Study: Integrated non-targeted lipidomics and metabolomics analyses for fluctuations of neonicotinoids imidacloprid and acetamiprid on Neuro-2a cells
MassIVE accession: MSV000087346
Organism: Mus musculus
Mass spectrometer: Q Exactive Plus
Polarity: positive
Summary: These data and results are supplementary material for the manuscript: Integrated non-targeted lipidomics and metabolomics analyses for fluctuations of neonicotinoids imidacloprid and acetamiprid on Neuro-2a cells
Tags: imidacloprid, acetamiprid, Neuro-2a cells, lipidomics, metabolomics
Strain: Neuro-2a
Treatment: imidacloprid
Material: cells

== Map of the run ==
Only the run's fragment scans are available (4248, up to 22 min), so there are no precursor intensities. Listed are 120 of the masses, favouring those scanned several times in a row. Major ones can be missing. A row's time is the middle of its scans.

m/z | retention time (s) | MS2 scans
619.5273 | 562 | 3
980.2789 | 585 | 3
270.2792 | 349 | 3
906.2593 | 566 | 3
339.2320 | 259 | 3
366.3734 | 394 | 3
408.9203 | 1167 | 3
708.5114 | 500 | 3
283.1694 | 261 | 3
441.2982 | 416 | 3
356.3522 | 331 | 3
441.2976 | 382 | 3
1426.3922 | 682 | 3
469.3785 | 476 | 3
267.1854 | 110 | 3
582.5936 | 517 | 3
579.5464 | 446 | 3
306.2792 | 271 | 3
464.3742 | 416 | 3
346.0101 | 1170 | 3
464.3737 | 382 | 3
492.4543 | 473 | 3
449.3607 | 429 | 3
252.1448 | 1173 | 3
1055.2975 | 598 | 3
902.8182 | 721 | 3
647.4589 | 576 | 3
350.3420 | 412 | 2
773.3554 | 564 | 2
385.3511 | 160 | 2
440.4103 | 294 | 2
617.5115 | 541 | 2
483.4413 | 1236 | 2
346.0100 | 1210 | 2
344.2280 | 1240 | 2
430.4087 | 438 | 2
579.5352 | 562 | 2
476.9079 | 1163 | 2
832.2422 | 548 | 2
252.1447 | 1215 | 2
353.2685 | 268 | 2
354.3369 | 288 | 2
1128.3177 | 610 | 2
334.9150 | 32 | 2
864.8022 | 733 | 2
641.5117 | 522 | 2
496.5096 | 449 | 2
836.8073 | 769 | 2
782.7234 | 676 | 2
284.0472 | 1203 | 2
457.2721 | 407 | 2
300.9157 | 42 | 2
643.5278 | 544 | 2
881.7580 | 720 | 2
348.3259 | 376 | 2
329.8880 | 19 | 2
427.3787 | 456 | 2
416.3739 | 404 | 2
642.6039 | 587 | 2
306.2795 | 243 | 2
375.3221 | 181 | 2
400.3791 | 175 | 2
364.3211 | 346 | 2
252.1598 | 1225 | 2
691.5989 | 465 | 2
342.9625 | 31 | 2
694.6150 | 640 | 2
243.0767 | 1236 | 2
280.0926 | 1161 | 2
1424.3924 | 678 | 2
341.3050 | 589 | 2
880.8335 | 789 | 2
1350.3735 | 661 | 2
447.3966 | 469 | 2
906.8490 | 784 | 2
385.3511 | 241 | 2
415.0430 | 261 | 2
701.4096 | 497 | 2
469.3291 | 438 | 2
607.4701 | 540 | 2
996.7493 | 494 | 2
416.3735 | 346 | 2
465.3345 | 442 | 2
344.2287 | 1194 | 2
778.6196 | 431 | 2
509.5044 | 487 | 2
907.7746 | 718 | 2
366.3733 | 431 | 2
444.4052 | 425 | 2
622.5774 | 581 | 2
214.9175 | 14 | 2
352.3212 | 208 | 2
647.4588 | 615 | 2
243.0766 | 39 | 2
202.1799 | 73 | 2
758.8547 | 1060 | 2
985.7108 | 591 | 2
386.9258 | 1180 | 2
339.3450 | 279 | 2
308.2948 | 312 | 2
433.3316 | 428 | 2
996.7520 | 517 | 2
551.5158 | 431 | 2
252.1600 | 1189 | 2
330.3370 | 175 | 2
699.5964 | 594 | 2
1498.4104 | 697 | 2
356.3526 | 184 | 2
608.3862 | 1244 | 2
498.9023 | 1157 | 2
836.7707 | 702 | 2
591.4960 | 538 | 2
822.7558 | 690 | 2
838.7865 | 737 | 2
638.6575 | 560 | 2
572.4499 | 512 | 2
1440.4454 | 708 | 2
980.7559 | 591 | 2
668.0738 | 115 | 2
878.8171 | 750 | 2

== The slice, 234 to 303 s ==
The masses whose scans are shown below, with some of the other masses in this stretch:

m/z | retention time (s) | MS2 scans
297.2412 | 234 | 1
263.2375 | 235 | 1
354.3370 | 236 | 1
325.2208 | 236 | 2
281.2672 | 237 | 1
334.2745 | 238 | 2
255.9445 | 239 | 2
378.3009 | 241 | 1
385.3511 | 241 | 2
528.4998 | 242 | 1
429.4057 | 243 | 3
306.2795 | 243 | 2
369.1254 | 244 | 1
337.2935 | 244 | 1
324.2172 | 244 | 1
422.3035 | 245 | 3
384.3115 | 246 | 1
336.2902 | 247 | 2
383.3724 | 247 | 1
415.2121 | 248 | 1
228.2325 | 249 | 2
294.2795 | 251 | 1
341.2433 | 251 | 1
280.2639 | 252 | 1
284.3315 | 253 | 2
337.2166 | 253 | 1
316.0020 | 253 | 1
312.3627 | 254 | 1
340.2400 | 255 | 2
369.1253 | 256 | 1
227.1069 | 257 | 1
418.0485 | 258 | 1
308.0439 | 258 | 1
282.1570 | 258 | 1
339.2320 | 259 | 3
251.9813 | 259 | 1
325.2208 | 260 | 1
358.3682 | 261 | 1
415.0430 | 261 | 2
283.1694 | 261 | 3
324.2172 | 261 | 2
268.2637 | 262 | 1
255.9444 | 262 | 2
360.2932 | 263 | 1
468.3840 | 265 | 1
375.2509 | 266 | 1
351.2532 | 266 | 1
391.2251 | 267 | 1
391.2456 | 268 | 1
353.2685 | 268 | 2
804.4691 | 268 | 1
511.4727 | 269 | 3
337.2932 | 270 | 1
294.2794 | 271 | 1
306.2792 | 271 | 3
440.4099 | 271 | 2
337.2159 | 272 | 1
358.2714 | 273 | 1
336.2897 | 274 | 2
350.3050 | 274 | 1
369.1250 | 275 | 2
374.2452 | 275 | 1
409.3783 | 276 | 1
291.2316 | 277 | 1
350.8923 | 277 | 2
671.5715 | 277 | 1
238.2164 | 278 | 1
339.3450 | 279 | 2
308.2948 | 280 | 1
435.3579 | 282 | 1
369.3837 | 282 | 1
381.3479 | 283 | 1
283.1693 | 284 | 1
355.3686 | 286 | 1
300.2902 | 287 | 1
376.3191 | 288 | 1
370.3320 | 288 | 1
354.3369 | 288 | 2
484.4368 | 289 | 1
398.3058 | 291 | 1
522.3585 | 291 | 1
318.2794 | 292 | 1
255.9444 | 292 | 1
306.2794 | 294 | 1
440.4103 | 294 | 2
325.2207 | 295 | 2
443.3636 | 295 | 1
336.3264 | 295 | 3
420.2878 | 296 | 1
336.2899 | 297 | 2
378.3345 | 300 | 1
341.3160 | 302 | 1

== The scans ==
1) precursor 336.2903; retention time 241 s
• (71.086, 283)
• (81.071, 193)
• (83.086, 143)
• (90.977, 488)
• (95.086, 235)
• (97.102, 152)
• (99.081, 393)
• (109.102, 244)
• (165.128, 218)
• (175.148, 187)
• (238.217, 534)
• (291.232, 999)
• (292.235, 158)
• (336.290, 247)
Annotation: C21H38NO2+; most likely C21H37NO2 as [M+H]+. No structure assigned. Estimated probability 0.72.
Assigned peaks:
- m/z 71.086 C5H11+
- m/z 81.071 C6H9+
- m/z 83.086 C6H11+
- m/z 95.086 C7H11+
- m/z 97.102 C7H13+
- m/z 99.081 C6H11O+
- m/z 109.102 C8H13+
- m/z 165.128 C11H17O+
- m/z 175.148 C13H19+
- m/z 238.217 C15H28NO+ loss of C6H10O
- m/z 291.232 C19H31O2+ loss of C2H7N
- m/z 336.290 C21H38NO2+ precursor

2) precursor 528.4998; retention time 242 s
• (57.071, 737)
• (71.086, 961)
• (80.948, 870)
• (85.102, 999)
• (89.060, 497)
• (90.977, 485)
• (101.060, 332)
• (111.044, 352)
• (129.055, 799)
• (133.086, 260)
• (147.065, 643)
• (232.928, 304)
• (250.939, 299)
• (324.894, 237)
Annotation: Ion formula probably C32H66NO4+. Another ion of the same compound would help confirm this. Estimated probability 0.71.
Assigned peaks:
- m/z 57.071 C4H9+
- m/z 71.086 C5H11+
- m/z 85.102 C6H13+
- m/z 101.060 C5H9O2+
- m/z 111.044 C6H7O2+
- m/z 129.055 C6H9O3+
- m/z 147.065 C6H11O4+

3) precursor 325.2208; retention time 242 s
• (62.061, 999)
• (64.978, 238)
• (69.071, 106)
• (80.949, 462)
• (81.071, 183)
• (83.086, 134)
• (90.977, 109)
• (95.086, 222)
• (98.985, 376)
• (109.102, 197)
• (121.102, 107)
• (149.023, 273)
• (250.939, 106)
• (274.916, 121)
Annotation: Low-mass fragments fit 121.102 C9H13+, 109.102 C8H13+, 95.086 C7H11+, 83.086 C6H11+, 81.071 C6H9+, 69.071 C5H9+, 62.061 C2H8NO+.

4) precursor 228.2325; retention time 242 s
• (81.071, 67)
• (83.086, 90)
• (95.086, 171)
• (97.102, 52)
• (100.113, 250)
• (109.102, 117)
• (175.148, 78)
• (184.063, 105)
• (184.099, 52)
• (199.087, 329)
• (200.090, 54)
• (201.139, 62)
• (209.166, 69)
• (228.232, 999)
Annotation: Ion formula probably C14H30NO+. The call may need more than this one scan.

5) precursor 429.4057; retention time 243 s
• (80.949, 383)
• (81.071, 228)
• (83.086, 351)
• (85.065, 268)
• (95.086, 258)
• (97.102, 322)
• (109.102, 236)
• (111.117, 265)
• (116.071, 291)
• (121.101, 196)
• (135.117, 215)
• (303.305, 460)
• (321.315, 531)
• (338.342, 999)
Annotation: Ion formula probably C25H53N2O3+. Estimated probability 0.78.
Assigned peaks:
- m/z 81.071 C6H9+
- m/z 83.086 C6H11+
- m/z 85.065 C5H9O+
- m/z 95.086 C7H11+
- m/z 97.102 C7H13+
- m/z 109.102 C8H13+
- m/z 111.117 C8H15+
- m/z 116.071 C5H10NO2+
- m/z 121.101 C9H13+
- m/z 135.117 C10H15+
- m/z 303.305 C22H39+
- m/z 321.315 C22H41O+
- m/z 338.342 C22H44NO+ loss of C3H9NO2

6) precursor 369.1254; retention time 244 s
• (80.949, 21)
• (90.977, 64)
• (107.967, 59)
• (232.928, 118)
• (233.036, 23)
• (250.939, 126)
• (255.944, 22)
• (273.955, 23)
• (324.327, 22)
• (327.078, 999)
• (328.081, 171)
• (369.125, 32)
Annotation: [M+H]+ of C21H21O4P; probably 2-Isopropylphenyl diphenyl phosphate, CC(C)c1ccccc1OP(=O)(Oc1ccccc1)Oc1ccccc1 or a near isomer. Estimated probability 0.73.
Ranked candidates for C21H21O4P [M+H]+:
- 2-Isopropylphenyl diphenyl phosphate, CC(C)c1ccccc1OP(=O)(Oc1ccccc1)Oc1ccccc1: 0.26
- diphenyl (4-propan-2-ylphenyl) phosphate, CC(C)c1ccc(OP(=O)(Oc2ccccc2)Oc2ccccc2)cc1: 0.09
- not listed: 0.65
Assigned peaks:
- m/z 327.078 C18H16O4P+ loss of C3H6
- m/z 369.125 C21H22O4P+ precursor

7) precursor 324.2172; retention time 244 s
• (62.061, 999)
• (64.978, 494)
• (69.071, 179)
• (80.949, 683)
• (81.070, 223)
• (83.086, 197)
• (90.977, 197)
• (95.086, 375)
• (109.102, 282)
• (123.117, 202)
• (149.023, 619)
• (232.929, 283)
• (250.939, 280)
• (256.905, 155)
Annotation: Ion formula probably C18H30NO4+. A better scan would help confirm this. Estimated probability 0.67.
Assigned peaks:
- m/z 69.071 C5H9+
- m/z 81.070 C6H9+
- m/z 83.086 C6H11+
- m/z 95.086 C7H11+
- m/z 109.102 C8H13+
- m/z 149.023 C8H5O3+

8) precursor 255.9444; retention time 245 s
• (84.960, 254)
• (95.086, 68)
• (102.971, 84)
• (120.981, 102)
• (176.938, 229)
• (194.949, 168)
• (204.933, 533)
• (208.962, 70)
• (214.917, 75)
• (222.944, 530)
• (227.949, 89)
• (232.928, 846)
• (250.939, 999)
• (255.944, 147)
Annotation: Likely inorganic or metal-containing ion. Estimated probability 0.80.

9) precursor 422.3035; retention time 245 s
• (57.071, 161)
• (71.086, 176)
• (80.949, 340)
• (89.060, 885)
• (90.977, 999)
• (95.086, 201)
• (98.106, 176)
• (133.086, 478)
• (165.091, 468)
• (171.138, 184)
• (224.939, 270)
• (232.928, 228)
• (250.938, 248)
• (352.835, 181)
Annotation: Ion formula probably C23H45KNO3+. Another ion of the same compound would help confirm this. Estimated probability 0.84.
Assigned peaks:
- m/z 57.071 C4H9+
- m/z 71.086 C5H11+
- m/z 95.086 C7H11+
- m/z 165.091 C10H13O2+
- m/z 171.138 C10H19O2+

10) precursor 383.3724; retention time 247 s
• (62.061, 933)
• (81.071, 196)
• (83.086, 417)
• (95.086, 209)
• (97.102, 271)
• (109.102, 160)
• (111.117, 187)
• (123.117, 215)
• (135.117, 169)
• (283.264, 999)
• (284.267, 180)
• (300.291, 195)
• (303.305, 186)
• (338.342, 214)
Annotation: Low-mass fragments fit 135.117 C10H15+, 111.117 C8H15+, 109.102 C8H13+, 97.102 C7H13+, 95.086 C7H11+, 83.086 C6H11+, 81.071 C6H9+, 62.061 C2H8NO+.

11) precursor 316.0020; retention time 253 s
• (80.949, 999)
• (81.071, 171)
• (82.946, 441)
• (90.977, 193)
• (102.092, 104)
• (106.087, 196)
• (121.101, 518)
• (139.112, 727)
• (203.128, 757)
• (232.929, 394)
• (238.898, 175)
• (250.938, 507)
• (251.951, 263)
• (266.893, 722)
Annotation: Low-mass fragments fit 106.087 C4H12NO2+, 102.092 C5H12NO+, 81.071 C6H9+.

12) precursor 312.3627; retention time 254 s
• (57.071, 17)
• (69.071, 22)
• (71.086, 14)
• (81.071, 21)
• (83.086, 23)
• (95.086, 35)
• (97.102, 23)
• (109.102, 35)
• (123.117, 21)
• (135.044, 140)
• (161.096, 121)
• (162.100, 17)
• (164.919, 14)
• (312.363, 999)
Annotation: Ion formula probably C21H46N+. The call may need more than this one scan.

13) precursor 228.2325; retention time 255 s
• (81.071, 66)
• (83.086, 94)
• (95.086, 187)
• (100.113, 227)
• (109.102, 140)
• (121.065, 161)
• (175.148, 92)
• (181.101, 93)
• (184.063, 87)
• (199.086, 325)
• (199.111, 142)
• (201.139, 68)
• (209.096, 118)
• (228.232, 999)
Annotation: Ion formula probably C14H30NO+. The call may need more than this one scan.

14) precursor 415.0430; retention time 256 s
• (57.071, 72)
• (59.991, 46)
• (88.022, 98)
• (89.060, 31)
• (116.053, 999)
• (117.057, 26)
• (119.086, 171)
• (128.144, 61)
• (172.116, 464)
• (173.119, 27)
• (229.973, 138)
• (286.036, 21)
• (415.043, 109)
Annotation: Low-mass fragments fit 128.144 C8H18N+, 119.086 C9H11+, 57.071 C4H9+.

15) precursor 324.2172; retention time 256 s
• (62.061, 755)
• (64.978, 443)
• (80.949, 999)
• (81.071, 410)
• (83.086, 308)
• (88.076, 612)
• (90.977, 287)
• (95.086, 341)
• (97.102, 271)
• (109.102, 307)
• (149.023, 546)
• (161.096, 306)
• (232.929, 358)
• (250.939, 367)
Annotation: Ion formula probably C18H30NO4+. A better scan would help confirm this. Estimated probability 0.69.
Assigned peaks:
- m/z 81.071 C6H9+
- m/z 83.086 C6H11+
- m/z 95.086 C7H11+
- m/z 97.102 C7H13+
- m/z 109.102 C8H13+
- m/z 149.023 C8H5O3+
- m/z 161.096 C11H13O+

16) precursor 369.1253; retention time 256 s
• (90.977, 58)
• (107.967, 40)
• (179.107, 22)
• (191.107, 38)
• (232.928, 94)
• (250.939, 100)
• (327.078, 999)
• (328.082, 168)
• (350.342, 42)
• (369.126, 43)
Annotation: [M+H]+ of C21H21O4P; probably 2-Isopropylphenyl diphenyl phosphate, CC(C)c1ccccc1OP(=O)(Oc1ccccc1)Oc1ccccc1 or a near isomer. Estimated probability 0.72.
Ranked candidates for C21H21O4P [M+H]+:
- 2-Isopropylphenyl diphenyl phosphate, CC(C)c1ccccc1OP(=O)(Oc1ccccc1)Oc1ccccc1: 0.26
- diphenyl (4-propan-2-ylphenyl) phosphate, CC(C)c1ccc(OP(=O)(Oc2ccccc2)Oc2ccccc2)cc1: 0.09
- not listed: 0.65
Assigned peaks:
- m/z 327.078 C18H16O4P+ loss of C3H6
- m/z 369.126 C21H22O4P+ precursor

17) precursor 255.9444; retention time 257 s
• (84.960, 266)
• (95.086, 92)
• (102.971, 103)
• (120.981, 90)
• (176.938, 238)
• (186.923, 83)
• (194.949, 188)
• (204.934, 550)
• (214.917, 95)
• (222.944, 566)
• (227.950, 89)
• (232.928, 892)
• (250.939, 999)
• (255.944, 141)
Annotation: Likely inorganic or metal-containing ion. Estimated probability 0.80.

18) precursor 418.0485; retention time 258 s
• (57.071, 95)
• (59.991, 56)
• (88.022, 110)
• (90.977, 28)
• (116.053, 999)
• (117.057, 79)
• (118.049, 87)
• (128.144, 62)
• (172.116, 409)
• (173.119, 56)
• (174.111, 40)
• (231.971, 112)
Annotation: Low-mass fragments fit 128.144 C8H18N+, 57.071 C4H9+.

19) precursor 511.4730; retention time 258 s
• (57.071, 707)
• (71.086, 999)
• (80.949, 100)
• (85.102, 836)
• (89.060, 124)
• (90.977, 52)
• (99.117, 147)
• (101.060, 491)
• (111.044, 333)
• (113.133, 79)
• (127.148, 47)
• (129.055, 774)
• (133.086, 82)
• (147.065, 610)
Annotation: Ion formula C32H63O4+; adduct and structure open. Estimated probability 0.96. Class: Fatty Acyls. A better scan would help confirm this.
Assigned peaks:
- m/z 57.071 C4H9+
- m/z 71.086 C5H11+
- m/z 85.102 C6H13+
- m/z 99.117 C7H15+
- m/z 101.060 C5H9O2+
- m/z 111.044 C6H7O2+
- m/z 113.133 C8H17+
- m/z 127.148 C9H19+
- m/z 129.055 C6H9O3+
- m/z 147.065 C6H11O4+

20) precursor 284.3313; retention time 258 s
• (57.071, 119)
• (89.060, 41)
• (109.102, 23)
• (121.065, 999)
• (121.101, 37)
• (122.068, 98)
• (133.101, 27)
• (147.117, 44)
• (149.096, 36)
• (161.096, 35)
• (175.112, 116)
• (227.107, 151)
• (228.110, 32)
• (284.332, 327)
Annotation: Ion formula probably C19H42N+. The call may need more than this one scan. Some main peaks are unassigned, so the spectrum may be mixed.

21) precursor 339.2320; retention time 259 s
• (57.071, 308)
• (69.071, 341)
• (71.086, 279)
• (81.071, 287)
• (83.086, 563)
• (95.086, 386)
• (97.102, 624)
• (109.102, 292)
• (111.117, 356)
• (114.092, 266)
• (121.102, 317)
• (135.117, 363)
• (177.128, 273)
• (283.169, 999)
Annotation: Losses from the precursor: C4H8 to 283.169. Low-mass fragments fit 135.117 C10H15+, 121.102 C9H13+, 114.092 C6H12NO+, 111.117 C8H15+, 109.102 C8H13+, 97.102 C7H13+, 95.086 C7H11+, 83.086 C6H11+, 81.071 C6H9+, 71.086 C5H11+, 69.071 C5H9+, 57.071 C4H9+.

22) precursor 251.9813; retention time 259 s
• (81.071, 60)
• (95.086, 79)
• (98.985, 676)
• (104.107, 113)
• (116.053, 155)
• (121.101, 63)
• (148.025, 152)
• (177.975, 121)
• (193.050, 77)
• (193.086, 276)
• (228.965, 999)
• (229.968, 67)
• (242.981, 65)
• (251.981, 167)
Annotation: Unknown.

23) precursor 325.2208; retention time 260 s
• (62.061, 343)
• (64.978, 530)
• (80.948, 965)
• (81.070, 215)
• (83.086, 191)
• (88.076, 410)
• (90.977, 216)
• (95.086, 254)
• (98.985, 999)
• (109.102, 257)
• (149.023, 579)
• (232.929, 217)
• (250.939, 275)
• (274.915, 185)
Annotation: Ion formula probably C15H33O7+. The call may need more than this one scan. Some main peaks are unassigned, so the spectrum may be mixed.

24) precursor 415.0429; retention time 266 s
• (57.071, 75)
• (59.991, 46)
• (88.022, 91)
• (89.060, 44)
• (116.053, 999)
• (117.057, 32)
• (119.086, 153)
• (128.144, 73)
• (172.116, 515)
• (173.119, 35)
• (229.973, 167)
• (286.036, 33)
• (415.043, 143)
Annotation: Low-mass fragments fit 128.144 C8H18N+, 119.086 C9H11+, 57.071 C4H9+.

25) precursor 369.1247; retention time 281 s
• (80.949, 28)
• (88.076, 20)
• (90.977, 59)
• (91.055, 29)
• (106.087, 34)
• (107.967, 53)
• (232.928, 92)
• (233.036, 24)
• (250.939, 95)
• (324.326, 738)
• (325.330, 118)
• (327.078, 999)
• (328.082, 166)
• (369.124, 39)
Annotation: [M+H]+ of C21H21O4P; probably 2-Isopropylphenyl diphenyl phosphate, CC(C)c1ccccc1OP(=O)(Oc1ccccc1)Oc1ccccc1 or a near isomer.

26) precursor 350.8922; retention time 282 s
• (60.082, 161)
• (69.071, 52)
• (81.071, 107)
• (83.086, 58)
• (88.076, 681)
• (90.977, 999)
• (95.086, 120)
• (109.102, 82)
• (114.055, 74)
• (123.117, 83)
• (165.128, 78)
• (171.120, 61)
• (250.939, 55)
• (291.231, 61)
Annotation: Likely inorganic or metal-containing ion. A better scan would help confirm this. Estimated probability 0.78.

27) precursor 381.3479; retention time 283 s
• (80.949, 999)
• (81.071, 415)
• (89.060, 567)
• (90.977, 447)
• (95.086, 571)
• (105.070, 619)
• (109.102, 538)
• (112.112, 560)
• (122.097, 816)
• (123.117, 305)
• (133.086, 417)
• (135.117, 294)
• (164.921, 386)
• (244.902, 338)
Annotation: Low-mass fragments fit 135.117 C10H15+, 122.097 C8H12N+, 112.112 C7H14N+, 109.102 C8H13+, 105.070 C8H9+, 95.086 C7H11+, 89.060 C4H9O2+, 81.071 C6H9+. Often a marker: 89.060 (polyethylene glycol unit); isomers are possible.

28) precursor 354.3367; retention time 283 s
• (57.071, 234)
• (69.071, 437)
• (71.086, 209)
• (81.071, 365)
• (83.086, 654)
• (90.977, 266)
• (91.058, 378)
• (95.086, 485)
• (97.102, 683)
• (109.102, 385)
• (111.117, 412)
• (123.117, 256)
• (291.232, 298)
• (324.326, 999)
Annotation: Ion formula C22H44NO2+; adduct and structure open. Estimated probability 0.94.
Assigned peaks:
- m/z 57.071 C4H9+
- m/z 69.071 C5H9+
- m/z 71.086 C5H11+
- m/z 81.071 C6H9+
- m/z 83.086 C6H11+
- m/z 95.086 C7H11+
- m/z 97.102 C7H13+
- m/z 109.102 C8H13+
- m/z 111.117 C8H15+
- m/z 324.326 C21H42NO+ loss of CH2O

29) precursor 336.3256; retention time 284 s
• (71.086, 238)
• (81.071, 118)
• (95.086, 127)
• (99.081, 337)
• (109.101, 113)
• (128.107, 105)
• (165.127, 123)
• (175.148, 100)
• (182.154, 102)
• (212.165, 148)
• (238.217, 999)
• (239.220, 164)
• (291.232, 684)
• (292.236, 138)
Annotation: C22H42NO+; most likely C22H41NO as [M+H]+. No structure assigned. Estimated probability 0.72.
Assigned peaks:
- m/z 71.086 C5H11+
- m/z 81.071 C6H9+
- m/z 95.086 C7H11+
- m/z 99.081 C6H11O+
- m/z 109.101 C8H13+
- m/z 128.107 C7H14NO+
- m/z 165.127 C11H17O+
- m/z 175.148 C13H19+
- m/z 182.154 C11H20NO+
- m/z 238.217 C15H28NO+ loss of C7H14

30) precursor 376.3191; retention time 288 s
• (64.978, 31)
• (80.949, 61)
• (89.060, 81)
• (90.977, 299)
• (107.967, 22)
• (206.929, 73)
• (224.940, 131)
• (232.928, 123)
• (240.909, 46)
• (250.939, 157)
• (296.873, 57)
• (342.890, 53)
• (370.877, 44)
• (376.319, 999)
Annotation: Ion formula probably C22H43NNaO2+. Another ion of the same compound would help confirm this.

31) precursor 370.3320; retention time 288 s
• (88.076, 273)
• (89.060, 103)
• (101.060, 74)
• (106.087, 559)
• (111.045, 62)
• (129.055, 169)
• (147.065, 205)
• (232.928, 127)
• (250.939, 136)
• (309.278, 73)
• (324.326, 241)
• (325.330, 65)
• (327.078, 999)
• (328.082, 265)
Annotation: Ion formula C22H44NO3+; adduct and structure open. A better scan would help confirm this. Some main peaks are unassigned, so the spectrum may be mixed.

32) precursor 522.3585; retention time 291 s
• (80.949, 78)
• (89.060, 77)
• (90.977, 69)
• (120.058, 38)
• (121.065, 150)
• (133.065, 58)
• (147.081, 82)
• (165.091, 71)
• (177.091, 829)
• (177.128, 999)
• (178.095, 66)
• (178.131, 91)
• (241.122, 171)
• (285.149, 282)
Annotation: C33H48NO4+; most likely C33H44O4 as [M+NH4]+. No structure assigned. Estimated probability 0.88. Class: Benzene and substituted derivatives. A better scan would help confirm this.
Ranked candidates for C33H44O4 [M+NH4]+:
- Cc1cc(Cc2cc(C)cc(C(C)(C)C)c2O)c(OCCO)c(Cc2cc(C)cc(C(C)(C)C)c2O)c1 (in silico): 0.15
- not listed: 0.85
Assigned peaks:
- m/z 121.065 C8H9O+
- m/z 133.065 C9H9O+
- m/z 147.081 C10H11O+
- m/z 165.091 C10H13O2+
- m/z 177.091 C11H13O2+
- m/z 177.128 C12H17O+
- m/z 241.122 C16H17O2+
- m/z 285.149 C18H21O3+

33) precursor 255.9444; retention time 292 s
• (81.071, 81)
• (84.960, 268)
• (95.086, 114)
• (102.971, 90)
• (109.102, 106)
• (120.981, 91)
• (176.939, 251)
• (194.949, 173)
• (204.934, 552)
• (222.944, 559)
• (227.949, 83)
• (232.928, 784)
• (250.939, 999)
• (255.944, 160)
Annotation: Likely inorganic or metal-containing ion. Estimated probability 0.80.

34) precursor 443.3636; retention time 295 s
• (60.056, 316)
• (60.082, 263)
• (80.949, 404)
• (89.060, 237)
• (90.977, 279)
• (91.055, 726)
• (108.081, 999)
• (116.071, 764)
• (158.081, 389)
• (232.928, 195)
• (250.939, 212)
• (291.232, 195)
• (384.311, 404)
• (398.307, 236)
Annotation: Losses from the precursor: C2H7N to 398.307. Low-mass fragments fit 116.071 C5H10NO2+, 108.081 C7H10N+, 91.055 C7H7+, 89.060 C4H9O2+, 60.082 C3H10N+. Often a marker: 91.055 (benzyl or tropylium), 89.060 (polyethylene glycol unit); isomers are possible.

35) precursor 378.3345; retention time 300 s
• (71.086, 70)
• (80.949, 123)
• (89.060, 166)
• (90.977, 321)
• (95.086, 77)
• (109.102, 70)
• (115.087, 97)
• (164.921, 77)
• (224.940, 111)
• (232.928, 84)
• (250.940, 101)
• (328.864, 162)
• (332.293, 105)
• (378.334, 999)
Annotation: Ion formula probably C22H45NNaO2+. Another ion of the same compound would help confirm this.

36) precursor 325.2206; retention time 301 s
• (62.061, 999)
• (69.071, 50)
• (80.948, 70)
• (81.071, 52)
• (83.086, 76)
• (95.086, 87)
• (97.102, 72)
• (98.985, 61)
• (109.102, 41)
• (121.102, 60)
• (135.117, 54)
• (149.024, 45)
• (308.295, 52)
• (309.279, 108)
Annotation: Low-mass fragments fit 135.117 C10H15+, 121.102 C9H13+, 97.102 C7H13+, 95.086 C7H11+, 83.086 C6H11+, 81.071 C6H9+, 62.061 C2H8NO+.

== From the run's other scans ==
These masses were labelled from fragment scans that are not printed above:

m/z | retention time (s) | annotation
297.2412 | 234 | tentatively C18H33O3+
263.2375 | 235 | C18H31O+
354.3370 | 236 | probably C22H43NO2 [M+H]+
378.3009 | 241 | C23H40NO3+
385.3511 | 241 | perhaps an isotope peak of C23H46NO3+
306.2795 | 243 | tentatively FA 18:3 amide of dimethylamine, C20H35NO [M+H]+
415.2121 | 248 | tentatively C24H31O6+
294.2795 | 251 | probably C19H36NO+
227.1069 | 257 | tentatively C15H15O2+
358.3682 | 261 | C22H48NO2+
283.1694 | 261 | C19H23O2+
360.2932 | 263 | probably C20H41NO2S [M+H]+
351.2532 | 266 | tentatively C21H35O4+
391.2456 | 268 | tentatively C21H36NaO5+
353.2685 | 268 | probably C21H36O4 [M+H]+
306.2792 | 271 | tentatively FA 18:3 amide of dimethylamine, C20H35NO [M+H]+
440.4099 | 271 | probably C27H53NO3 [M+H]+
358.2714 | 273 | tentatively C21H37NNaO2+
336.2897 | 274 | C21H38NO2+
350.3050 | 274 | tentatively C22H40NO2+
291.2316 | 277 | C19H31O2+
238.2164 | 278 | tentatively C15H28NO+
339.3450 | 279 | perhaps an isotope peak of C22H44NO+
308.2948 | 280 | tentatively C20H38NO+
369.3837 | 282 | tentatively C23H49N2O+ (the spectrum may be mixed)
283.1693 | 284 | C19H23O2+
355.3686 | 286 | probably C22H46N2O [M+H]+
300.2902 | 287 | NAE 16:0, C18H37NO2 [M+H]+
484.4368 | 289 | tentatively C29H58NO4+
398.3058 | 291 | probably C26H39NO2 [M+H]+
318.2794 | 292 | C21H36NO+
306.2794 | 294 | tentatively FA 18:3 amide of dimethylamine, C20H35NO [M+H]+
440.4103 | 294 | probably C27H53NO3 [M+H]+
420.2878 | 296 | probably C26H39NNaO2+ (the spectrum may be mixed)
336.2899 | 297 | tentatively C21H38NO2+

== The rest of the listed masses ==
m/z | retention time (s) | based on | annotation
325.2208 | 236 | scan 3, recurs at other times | unknown (perhaps background, or a peak's tail)
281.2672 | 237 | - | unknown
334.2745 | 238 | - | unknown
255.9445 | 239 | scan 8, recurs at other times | probably an inorganic or metal-containing ion (perhaps background, or a peak's tail)
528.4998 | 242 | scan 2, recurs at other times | tentatively C32H66NO4+ (perhaps background, or a peak's tail)
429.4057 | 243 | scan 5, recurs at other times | tentatively C25H53N2O3+ (perhaps background, or a peak's tail)
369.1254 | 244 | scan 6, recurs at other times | likely 2-Isopropylphenyl diphenyl phosphate or an isomer, C21H21O4P [M+H]+, usually a lab contaminant (perhaps background, or a peak's tail)
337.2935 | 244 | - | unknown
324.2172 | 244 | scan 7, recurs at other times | tentatively C18H30NO4+ (perhaps background, or a peak's tail)
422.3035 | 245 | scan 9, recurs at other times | tentatively C23H45KNO3+ (perhaps background, or a peak's tail)
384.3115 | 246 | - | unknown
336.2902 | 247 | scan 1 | probably C21H37NO2 [M+H]+
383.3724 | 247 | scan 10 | unknown
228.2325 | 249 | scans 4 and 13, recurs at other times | tentatively C14H30NO+ (perhaps background, or a peak's tail)
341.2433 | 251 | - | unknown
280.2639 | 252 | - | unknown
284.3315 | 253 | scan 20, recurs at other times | tentatively C19H42N+ (the spectrum may be mixed) (perhaps background, or a peak's tail)
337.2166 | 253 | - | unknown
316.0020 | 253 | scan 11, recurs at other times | unknown (perhaps background, or a peak's tail)
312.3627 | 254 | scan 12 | tentatively C21H46N+
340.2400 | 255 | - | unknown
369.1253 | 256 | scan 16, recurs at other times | likely 2-Isopropylphenyl diphenyl phosphate or an isomer, C21H21O4P [M+H]+, usually a lab contaminant (perhaps background, or a peak's tail)
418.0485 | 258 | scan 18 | unknown
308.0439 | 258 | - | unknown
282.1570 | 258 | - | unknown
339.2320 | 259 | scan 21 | unknown
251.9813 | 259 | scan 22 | unknown
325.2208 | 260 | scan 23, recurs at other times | tentatively C15H33O7+ (the spectrum may be mixed) (perhaps background, or a peak's tail)
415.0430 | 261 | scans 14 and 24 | unknown
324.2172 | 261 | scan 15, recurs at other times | tentatively C18H30NO4+ (perhaps background, or a peak's tail)
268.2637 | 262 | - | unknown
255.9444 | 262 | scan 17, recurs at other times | probably an inorganic or metal-containing ion (perhaps background, or a peak's tail)
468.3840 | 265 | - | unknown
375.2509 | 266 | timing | probably [M+Na]+ of the molecule that gives 353.2685 (C21H36O4)
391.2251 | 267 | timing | probably [M+K]+ of the molecule that gives 353.2685 (C21H36O4)
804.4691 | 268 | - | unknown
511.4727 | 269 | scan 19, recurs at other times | probably C32H63O4+ (perhaps background, or a peak's tail)
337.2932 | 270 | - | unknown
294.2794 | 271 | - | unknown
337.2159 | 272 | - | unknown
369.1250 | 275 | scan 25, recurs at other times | likely 2-Isopropylphenyl diphenyl phosphate or an isomer, C21H21O4P [M+H]+, usually a lab contaminant (perhaps background, or a peak's tail)
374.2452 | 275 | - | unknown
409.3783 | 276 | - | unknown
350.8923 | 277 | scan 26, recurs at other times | probably an inorganic or metal-containing ion (perhaps background, or a peak's tail)
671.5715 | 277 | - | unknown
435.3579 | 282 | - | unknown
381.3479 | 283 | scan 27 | unknown
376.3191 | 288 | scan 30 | tentatively C22H43NNaO2+
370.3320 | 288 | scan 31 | probably C22H44NO3+ (the spectrum may be mixed)
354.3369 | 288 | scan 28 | C22H44NO2+
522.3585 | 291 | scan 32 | probably C33H44O4 [M+NH4]+
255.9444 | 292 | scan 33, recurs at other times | probably an inorganic or metal-containing ion (perhaps background, or a peak's tail)
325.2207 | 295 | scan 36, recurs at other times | unknown (perhaps background, or a peak's tail)
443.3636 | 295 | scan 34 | unknown
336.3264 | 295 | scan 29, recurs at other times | probably C22H41NO [M+H]+ (perhaps background, or a peak's tail)
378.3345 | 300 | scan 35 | tentatively C22H45NNaO2+
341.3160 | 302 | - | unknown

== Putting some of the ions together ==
- At 268 s, 3 masses probably come from one molecule, C21H36O4: 353.2685 [M+H]+, 375.2509 [M+Na]+ and 391.2251 [M+K]+.